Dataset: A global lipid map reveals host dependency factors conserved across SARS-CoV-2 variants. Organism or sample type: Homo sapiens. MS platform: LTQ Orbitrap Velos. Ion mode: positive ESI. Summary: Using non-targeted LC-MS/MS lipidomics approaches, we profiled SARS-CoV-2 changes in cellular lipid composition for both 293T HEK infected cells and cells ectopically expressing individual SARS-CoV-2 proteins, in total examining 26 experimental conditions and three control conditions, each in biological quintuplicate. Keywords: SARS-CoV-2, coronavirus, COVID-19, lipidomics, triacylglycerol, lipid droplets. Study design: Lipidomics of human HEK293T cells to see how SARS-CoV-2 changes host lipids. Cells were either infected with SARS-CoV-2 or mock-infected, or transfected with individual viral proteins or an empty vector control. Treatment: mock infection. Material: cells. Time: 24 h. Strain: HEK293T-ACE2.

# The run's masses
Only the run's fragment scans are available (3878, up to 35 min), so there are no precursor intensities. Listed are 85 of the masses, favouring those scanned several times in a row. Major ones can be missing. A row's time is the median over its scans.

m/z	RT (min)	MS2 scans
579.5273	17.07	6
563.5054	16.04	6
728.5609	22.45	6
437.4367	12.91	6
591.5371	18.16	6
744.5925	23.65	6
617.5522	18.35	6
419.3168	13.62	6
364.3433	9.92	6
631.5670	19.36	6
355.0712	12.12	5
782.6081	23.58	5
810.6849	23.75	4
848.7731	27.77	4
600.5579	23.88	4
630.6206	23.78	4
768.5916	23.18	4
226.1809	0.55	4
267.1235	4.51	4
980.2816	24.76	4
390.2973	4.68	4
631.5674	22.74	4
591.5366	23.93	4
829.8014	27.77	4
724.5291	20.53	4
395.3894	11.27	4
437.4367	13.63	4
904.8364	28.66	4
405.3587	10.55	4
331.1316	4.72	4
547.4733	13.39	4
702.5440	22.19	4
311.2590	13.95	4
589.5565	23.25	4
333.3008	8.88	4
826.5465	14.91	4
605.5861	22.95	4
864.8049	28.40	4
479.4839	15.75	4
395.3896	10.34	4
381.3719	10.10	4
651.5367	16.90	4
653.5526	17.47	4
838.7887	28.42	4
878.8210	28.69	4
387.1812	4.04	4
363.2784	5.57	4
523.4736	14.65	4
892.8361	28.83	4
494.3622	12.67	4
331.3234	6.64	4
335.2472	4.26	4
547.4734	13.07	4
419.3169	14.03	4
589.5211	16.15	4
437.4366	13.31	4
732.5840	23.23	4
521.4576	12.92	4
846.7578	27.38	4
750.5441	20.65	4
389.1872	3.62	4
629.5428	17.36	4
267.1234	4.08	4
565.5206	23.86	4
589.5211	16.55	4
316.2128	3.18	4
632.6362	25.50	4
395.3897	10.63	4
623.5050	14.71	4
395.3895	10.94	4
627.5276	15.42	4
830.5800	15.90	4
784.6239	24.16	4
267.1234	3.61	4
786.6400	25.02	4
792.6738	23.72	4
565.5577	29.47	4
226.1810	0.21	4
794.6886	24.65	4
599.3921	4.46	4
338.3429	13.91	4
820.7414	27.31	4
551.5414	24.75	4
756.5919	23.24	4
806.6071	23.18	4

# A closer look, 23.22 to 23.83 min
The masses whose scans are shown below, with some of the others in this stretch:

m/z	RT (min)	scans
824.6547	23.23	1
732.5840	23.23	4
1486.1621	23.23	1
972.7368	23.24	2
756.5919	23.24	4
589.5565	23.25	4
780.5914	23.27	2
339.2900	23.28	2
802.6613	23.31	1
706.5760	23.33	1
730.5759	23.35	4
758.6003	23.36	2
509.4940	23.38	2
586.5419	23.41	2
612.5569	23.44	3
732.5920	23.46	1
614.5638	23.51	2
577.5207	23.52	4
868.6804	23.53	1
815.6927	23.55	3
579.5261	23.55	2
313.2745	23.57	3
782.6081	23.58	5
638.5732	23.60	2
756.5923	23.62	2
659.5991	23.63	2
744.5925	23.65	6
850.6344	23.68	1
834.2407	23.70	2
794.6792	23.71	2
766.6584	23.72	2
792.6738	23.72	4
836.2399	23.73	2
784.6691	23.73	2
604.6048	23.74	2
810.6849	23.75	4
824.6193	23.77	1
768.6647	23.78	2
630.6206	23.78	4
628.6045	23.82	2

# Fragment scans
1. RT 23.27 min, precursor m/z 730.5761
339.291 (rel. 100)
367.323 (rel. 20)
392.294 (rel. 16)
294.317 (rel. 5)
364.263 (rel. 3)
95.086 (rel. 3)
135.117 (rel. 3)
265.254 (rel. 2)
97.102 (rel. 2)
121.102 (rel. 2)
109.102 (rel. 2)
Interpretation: Composition C41H81NO7P+; not identified further. Likely class: Glycerophospholipids.
Peak assignments: 294.317 C20H40N+; 339.291 C21H39O3+; 367.323 C23H43O3+; 392.294 C20H43NO4P+

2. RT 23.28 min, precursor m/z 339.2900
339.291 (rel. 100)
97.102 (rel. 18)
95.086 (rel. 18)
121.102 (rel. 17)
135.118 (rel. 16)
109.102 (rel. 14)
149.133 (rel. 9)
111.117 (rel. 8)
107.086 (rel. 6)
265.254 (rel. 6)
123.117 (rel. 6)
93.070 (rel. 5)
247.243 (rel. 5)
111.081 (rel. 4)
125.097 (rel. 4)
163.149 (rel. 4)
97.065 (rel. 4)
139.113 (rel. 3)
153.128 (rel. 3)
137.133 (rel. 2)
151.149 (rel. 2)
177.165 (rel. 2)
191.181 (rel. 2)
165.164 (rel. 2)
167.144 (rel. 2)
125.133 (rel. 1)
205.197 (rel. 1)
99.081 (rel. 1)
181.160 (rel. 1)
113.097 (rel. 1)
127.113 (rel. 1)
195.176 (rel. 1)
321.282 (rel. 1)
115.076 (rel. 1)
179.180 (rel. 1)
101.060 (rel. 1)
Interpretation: Composition C21H39O3+; not identified further.
Peak assignments: 93.070 C7H9+; 95.086 C7H11+; 97.065 C6H9O+; 97.102 C7H13+; 99.081 C6H11O+; 107.086 C8H11+; 109.102 C8H13+; 111.081 C7H11O+; 111.117 C8H15+; 113.097 C7H13O+; 121.102 C9H13+; 123.117 C9H15+; 125.097 C8H13O+; 125.133 C9H17+; 127.113 C8H15O+; 135.118 C10H15+; 137.133 C10H17+; 139.113 C9H15O+; 149.133 C11H17+; 151.149 C11H19+; 153.128 C10H17O+; 163.149 C12H19+; 165.164 C12H21+; 167.144 C11H19O+; 177.165 C13H21+; 181.160 C12H21O+; 191.181 C14H23+; 205.197 C15H25+; 247.243 C18H31+; 265.254 C18H33O+; 339.291 C21H39O3+ (precursor)

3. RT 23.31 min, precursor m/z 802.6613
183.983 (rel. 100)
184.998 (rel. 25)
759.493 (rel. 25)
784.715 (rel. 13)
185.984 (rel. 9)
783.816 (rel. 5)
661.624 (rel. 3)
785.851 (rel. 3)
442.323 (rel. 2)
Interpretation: Ion formula probably C46H91NO7P+. What was isolated is the M+2 isotope of that ion.

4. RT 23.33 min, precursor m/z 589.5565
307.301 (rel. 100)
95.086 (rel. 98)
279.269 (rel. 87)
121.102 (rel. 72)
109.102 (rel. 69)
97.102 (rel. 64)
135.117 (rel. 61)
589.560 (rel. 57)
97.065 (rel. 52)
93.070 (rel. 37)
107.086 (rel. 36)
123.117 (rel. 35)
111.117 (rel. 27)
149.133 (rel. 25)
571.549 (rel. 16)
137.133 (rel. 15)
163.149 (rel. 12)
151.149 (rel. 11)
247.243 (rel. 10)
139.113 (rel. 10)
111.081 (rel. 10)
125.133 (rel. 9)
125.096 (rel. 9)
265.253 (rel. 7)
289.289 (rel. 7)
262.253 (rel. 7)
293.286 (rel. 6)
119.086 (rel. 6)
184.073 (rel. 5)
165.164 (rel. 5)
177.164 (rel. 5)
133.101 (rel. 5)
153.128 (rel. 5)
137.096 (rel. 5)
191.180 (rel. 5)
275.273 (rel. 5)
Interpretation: Composition C39H73O3+; not identified further.
Peak assignments: 93.070 C7H9+; 95.086 C7H11+; 97.065 C6H9O+; 97.102 C7H13+; 107.086 C8H11+; 109.102 C8H13+; 111.081 C7H11O+; 111.117 C8H15+; 119.086 C9H11+; 121.102 C9H13+; 123.117 C9H15+; 125.096 C8H13O+; 125.133 C9H17+; 135.117 C10H15+; 137.096 C9H13O+; 137.133 C10H17+; 139.113 C9H15O+; 149.133 C11H17+; 151.149 C11H19+; 153.128 C10H17O+; 163.149 C12H19+; 165.164 C12H21+; 177.164 C13H21+; 191.180 C14H23+; 247.243 C18H31+; 265.253 C18H33O+; 279.269 C19H35O+; 289.289 C21H37+; 293.286 C20H37O+; 307.301 C21H39O+; 571.549 C39H71O2+; 589.560 C39H73O3+ (precursor)

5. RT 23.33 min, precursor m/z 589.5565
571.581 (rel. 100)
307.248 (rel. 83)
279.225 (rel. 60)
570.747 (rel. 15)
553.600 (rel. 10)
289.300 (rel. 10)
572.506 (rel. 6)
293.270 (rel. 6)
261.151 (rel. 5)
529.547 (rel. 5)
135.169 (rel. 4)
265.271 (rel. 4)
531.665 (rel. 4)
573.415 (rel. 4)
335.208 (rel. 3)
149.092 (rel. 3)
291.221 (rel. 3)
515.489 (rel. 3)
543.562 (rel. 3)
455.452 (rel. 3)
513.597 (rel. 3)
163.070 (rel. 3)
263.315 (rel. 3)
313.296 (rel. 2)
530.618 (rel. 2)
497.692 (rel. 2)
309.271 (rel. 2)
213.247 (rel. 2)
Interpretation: Composition C39H73O3+; not identified further. A better scan would help confirm this. Some main peaks are unassigned, so the spectrum may be mixed.

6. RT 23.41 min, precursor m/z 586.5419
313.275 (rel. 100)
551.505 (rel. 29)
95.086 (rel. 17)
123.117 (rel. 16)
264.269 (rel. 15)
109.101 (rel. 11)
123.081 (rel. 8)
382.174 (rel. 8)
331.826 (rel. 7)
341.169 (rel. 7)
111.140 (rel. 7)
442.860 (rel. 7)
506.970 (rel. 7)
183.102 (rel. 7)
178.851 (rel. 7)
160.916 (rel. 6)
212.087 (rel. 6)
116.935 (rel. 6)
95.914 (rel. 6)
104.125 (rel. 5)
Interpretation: Fragments are those of a diacylglycerol. Mass fits DG 16:0_16:0, C35H68O5, as [M+NH4]+.
Peak assignments: 95.086 C7H11+; 109.101 C8H13+; 123.081 C8H11O+; 123.117 C9H15+; 183.102 C10H15O3+; 264.269 C18H34N+; 313.275 C19H37O3+; 551.505 C35H67O4+

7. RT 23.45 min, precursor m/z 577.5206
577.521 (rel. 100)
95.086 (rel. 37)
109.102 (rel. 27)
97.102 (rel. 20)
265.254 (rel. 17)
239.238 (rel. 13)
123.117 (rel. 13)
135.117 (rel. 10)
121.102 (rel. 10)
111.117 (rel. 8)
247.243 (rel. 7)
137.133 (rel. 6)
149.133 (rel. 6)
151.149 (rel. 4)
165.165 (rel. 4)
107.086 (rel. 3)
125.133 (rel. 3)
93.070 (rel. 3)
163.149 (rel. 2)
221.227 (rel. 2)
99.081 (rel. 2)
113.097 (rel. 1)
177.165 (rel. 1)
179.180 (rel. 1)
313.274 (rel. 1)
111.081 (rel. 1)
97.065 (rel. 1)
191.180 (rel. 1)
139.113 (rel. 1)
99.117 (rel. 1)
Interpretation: Composition C37H69O4+; not identified further. Likely class: Glycerolipids.
Peak assignments: 93.070 C7H9+; 95.086 C7H11+; 97.102 C7H13+; 99.081 C6H11O+; 107.086 C8H11+; 109.102 C8H13+; 111.117 C8H15+; 121.102 C9H13+; 123.117 C9H15+; 125.133 C9H17+; 135.117 C10H15+; 137.133 C10H17+; 149.133 C11H17+; 151.149 C11H19+; 163.149 C12H19+; 165.165 C12H21+; 221.227 C16H29+; 239.238 C16H31O+; 247.243 C18H31+; 265.254 C18H33O+; 577.521 C37H69O4+ (precursor)

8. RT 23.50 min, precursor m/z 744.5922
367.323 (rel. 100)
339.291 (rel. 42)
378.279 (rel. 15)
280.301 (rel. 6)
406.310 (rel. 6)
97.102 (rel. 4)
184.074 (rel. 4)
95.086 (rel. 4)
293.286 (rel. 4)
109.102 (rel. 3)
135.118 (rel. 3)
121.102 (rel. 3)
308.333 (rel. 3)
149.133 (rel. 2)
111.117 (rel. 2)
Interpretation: Likely formula C42H82NO7P ([M+H]+, ion C42H83NO7P+).
Peak assignments: 97.102 C7H13+; 280.301 C19H38N+; 339.291 C21H39O3+; 367.323 C23H43O3+; 378.279 C19H41NO4P+; 406.310 C21H45NO4P+

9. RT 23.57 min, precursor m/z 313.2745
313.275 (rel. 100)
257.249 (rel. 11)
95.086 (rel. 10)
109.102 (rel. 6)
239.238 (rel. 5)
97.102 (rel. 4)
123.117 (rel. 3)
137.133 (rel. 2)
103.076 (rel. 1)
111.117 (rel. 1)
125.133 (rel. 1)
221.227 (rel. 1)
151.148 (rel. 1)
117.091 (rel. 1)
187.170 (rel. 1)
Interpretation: Composition C19H37O3+; not identified further. Likely class: Glycerolipids.
Peak assignments: 95.086 C7H11+; 97.102 C7H13+; 103.076 C5H11O2+; 109.102 C8H13+; 111.117 C8H15+; 117.091 C6H13O2+; 123.117 C9H15+; 125.133 C9H17+; 137.133 C10H17+; 151.148 C11H19+; 187.170 C11H23O2+; 221.227 C16H29+; 239.238 C16H31O+; 257.249 C16H33O2+; 313.275 C19H37O3+ (precursor)

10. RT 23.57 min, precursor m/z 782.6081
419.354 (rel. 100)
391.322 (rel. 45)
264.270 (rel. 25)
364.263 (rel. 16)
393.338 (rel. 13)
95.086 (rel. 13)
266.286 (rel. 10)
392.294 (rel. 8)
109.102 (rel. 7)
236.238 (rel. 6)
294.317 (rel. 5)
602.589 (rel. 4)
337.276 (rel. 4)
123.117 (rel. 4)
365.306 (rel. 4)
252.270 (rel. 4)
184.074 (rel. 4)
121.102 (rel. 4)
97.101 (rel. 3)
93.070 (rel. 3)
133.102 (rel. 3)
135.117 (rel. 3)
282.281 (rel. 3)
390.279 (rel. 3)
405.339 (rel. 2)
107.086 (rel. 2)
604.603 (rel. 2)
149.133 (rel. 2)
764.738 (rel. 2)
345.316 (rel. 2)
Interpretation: Composition C45H85NO7P+; not identified further. Likely class: Glycerophospholipids.
Peak assignments: 95.086 C7H11+; 109.102 C8H13+; 123.117 C9H15+; 236.238 C16H30N+; 264.270 C18H34N+; 266.286 C18H36N+; 294.317 C20H40N+; 337.276 C21H37O3+; 364.263 C18H39NO4P+; 365.306 C23H41O3+; 391.322 C25H43O3+; 392.294 C20H43NO4P+; 393.338 C25H45O3+; 419.354 C27H47O3+; 602.589 C40H76NO2+

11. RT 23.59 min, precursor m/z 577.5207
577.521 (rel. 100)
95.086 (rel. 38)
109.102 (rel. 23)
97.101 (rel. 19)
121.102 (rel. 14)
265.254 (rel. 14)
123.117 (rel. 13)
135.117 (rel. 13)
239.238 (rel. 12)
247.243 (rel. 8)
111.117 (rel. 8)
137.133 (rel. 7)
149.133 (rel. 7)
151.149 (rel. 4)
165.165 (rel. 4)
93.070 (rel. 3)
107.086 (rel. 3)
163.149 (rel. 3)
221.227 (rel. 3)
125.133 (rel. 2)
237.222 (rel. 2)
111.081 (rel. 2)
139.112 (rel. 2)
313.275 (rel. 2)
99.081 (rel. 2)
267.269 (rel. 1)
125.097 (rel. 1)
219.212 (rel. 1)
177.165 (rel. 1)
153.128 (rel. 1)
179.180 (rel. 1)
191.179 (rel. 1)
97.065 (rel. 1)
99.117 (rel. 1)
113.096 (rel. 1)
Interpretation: Composition C37H69O4+; not identified further. Likely class: Glycerolipids.
Peak assignments: 93.070 C7H9+; 95.086 C7H11+; 97.101 C7H13+; 99.081 C6H11O+; 107.086 C8H11+; 109.102 C8H13+; 111.081 C7H11O+; 111.117 C8H15+; 121.102 C9H13+; 123.117 C9H15+; 125.133 C9H17+; 135.117 C10H15+; 137.133 C10H17+; 139.112 C9H15O+; 149.133 C11H17+; 151.149 C11H19+; 163.149 C12H19+; 165.165 C12H21+; 221.227 C16H29+; 237.222 C16H29O+; 239.238 C16H31O+; 247.243 C18H31+; 265.254 C18H33O+; 313.275 C19H37O3+; 577.521 C37H69O4+ (precursor)

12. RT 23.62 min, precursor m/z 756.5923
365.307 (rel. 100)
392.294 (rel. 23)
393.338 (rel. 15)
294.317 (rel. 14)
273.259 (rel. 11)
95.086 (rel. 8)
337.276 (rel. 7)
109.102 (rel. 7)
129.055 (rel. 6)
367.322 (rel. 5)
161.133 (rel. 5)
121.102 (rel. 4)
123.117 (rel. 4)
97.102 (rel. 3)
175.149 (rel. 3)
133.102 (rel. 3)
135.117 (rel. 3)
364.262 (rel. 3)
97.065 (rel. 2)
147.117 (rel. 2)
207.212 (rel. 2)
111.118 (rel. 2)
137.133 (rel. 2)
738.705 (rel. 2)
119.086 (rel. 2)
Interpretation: Composition C43H83NO7P+; not identified further. Likely class: Glycerophospholipids.
Peak assignments: 95.086 C7H11+; 109.102 C8H13+; 121.102 C9H13+; 129.055 C6H9O3+; 161.133 C12H17+; 273.259 C20H33+; 294.317 C20H40N+; 337.276 C21H37O3+; 365.307 C23H41O3+; 367.322 C23H43O3+; 392.294 C20H43NO4P+; 393.338 C25H45O3+

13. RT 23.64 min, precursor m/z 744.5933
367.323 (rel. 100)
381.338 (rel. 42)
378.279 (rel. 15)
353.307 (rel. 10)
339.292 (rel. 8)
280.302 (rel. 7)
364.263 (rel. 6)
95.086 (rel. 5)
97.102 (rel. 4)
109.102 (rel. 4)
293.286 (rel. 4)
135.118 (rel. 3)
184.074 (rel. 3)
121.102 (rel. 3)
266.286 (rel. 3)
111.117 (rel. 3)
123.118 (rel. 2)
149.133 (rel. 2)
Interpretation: Likely formula C42H82NO7P ([M+H]+, ion C42H83NO7P+). Likely class: Glycerophospholipids.
Peak assignments: 95.086 C7H11+; 97.102 C7H13+; 280.302 C19H38N+; 339.292 C21H39O3+; 353.307 C22H41O3+; 364.263 C18H39NO4P+; 367.323 C23H43O3+; 381.338 C24H45O3+

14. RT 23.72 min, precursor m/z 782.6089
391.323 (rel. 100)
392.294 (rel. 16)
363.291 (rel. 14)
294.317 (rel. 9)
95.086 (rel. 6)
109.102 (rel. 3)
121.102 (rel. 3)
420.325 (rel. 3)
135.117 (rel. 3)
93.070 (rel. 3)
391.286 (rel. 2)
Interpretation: Composition C45H85NO7P+; not identified further. Likely class: Glycerophospholipids.
Peak assignments: 95.086 C7H11+; 294.317 C20H40N+; 363.291 C23H39O3+; 391.323 C25H43O3+; 392.294 C20H43NO4P+

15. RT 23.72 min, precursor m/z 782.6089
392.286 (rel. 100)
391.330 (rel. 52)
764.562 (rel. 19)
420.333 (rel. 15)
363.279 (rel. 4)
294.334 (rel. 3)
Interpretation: Composition C45H85NO7P+; not identified further. Likely class: Glycerophospholipids.

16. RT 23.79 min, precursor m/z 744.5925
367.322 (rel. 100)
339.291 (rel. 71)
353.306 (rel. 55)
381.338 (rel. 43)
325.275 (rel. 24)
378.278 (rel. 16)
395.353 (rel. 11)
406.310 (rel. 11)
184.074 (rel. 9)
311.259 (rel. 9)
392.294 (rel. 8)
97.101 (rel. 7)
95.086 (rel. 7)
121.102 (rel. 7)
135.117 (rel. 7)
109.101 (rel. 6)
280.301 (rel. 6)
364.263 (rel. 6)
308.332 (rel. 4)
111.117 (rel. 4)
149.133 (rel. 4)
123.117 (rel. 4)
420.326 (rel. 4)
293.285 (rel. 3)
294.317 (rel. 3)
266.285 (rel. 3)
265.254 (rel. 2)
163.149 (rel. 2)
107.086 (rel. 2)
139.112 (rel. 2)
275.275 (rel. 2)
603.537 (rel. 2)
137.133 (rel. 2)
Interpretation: Likely formula C42H82NO7P ([M+H]+, ion C42H83NO7P+). Likely class: Glycerophospholipids.
Peak assignments: 95.086 C7H11+; 97.101 C7H13+; 109.101 C8H13+; 111.117 C8H15+; 121.102 C9H13+; 123.117 C9H15+; 135.117 C10H15+; 149.133 C11H17+; 184.074 C5H15NO4P+; 280.301 C19H38N+; 308.332 C21H42N+; 311.259 C19H35O3+; 325.275 C20H37O3+; 339.291 C21H39O3+; 353.306 C22H41O3+; 364.263 C18H39NO4P+; 367.322 C23H43O3+; 378.278 C19H41NO4P+; 381.338 C24H45O3+; 392.294 C20H43NO4P+; 395.353 C25H47O3+; 406.310 C21H45NO4P+

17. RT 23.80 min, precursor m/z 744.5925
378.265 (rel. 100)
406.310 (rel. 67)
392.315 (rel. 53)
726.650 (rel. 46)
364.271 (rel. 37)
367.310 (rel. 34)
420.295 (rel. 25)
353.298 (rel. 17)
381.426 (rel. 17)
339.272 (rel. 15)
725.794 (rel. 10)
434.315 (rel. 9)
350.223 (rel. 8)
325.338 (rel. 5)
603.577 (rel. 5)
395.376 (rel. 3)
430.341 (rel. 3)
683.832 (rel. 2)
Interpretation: Ion formula probably C42H83NO7P+. Likely class: Glycerophospholipids.
Peak assignments: 378.265 C22H36NO4+

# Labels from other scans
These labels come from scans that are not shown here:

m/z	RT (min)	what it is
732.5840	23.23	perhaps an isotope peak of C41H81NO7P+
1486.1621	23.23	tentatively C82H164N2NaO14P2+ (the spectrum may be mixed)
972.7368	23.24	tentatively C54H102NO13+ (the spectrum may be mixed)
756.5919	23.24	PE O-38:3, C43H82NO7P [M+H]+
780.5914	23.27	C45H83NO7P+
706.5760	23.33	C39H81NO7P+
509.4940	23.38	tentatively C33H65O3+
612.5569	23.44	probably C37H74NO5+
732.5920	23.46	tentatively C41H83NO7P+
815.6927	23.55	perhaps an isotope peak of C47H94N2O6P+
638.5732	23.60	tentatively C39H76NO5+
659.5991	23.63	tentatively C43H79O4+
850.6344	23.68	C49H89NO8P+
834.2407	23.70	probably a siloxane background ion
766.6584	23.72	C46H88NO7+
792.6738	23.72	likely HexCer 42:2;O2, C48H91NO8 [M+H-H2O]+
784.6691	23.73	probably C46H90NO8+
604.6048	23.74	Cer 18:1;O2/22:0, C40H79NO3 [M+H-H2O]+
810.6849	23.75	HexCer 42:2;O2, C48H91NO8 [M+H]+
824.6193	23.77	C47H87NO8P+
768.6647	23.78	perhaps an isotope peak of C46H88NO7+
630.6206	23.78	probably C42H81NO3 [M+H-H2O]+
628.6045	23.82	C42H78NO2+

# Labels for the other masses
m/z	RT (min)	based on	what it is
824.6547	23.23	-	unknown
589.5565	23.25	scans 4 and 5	C39H73O3+
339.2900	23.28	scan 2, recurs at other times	C21H39O3+ (perhaps background, or a peak's tail)
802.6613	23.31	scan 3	perhaps an isotope peak of C46H91NO7P+
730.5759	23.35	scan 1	C41H81NO7P+
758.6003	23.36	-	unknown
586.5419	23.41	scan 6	DG 16:0_16:0, C35H68O5 [M+NH4]+
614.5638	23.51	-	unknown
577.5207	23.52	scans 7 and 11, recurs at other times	C37H69O4+ (perhaps background, or a peak's tail)
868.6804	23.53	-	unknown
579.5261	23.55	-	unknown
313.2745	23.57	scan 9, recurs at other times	C19H37O3+ (perhaps background, or a peak's tail)
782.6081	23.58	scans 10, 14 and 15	C45H85NO7P+
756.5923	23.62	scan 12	C43H83NO7P+
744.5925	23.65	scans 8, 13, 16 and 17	probably C42H82NO7P [M+H]+
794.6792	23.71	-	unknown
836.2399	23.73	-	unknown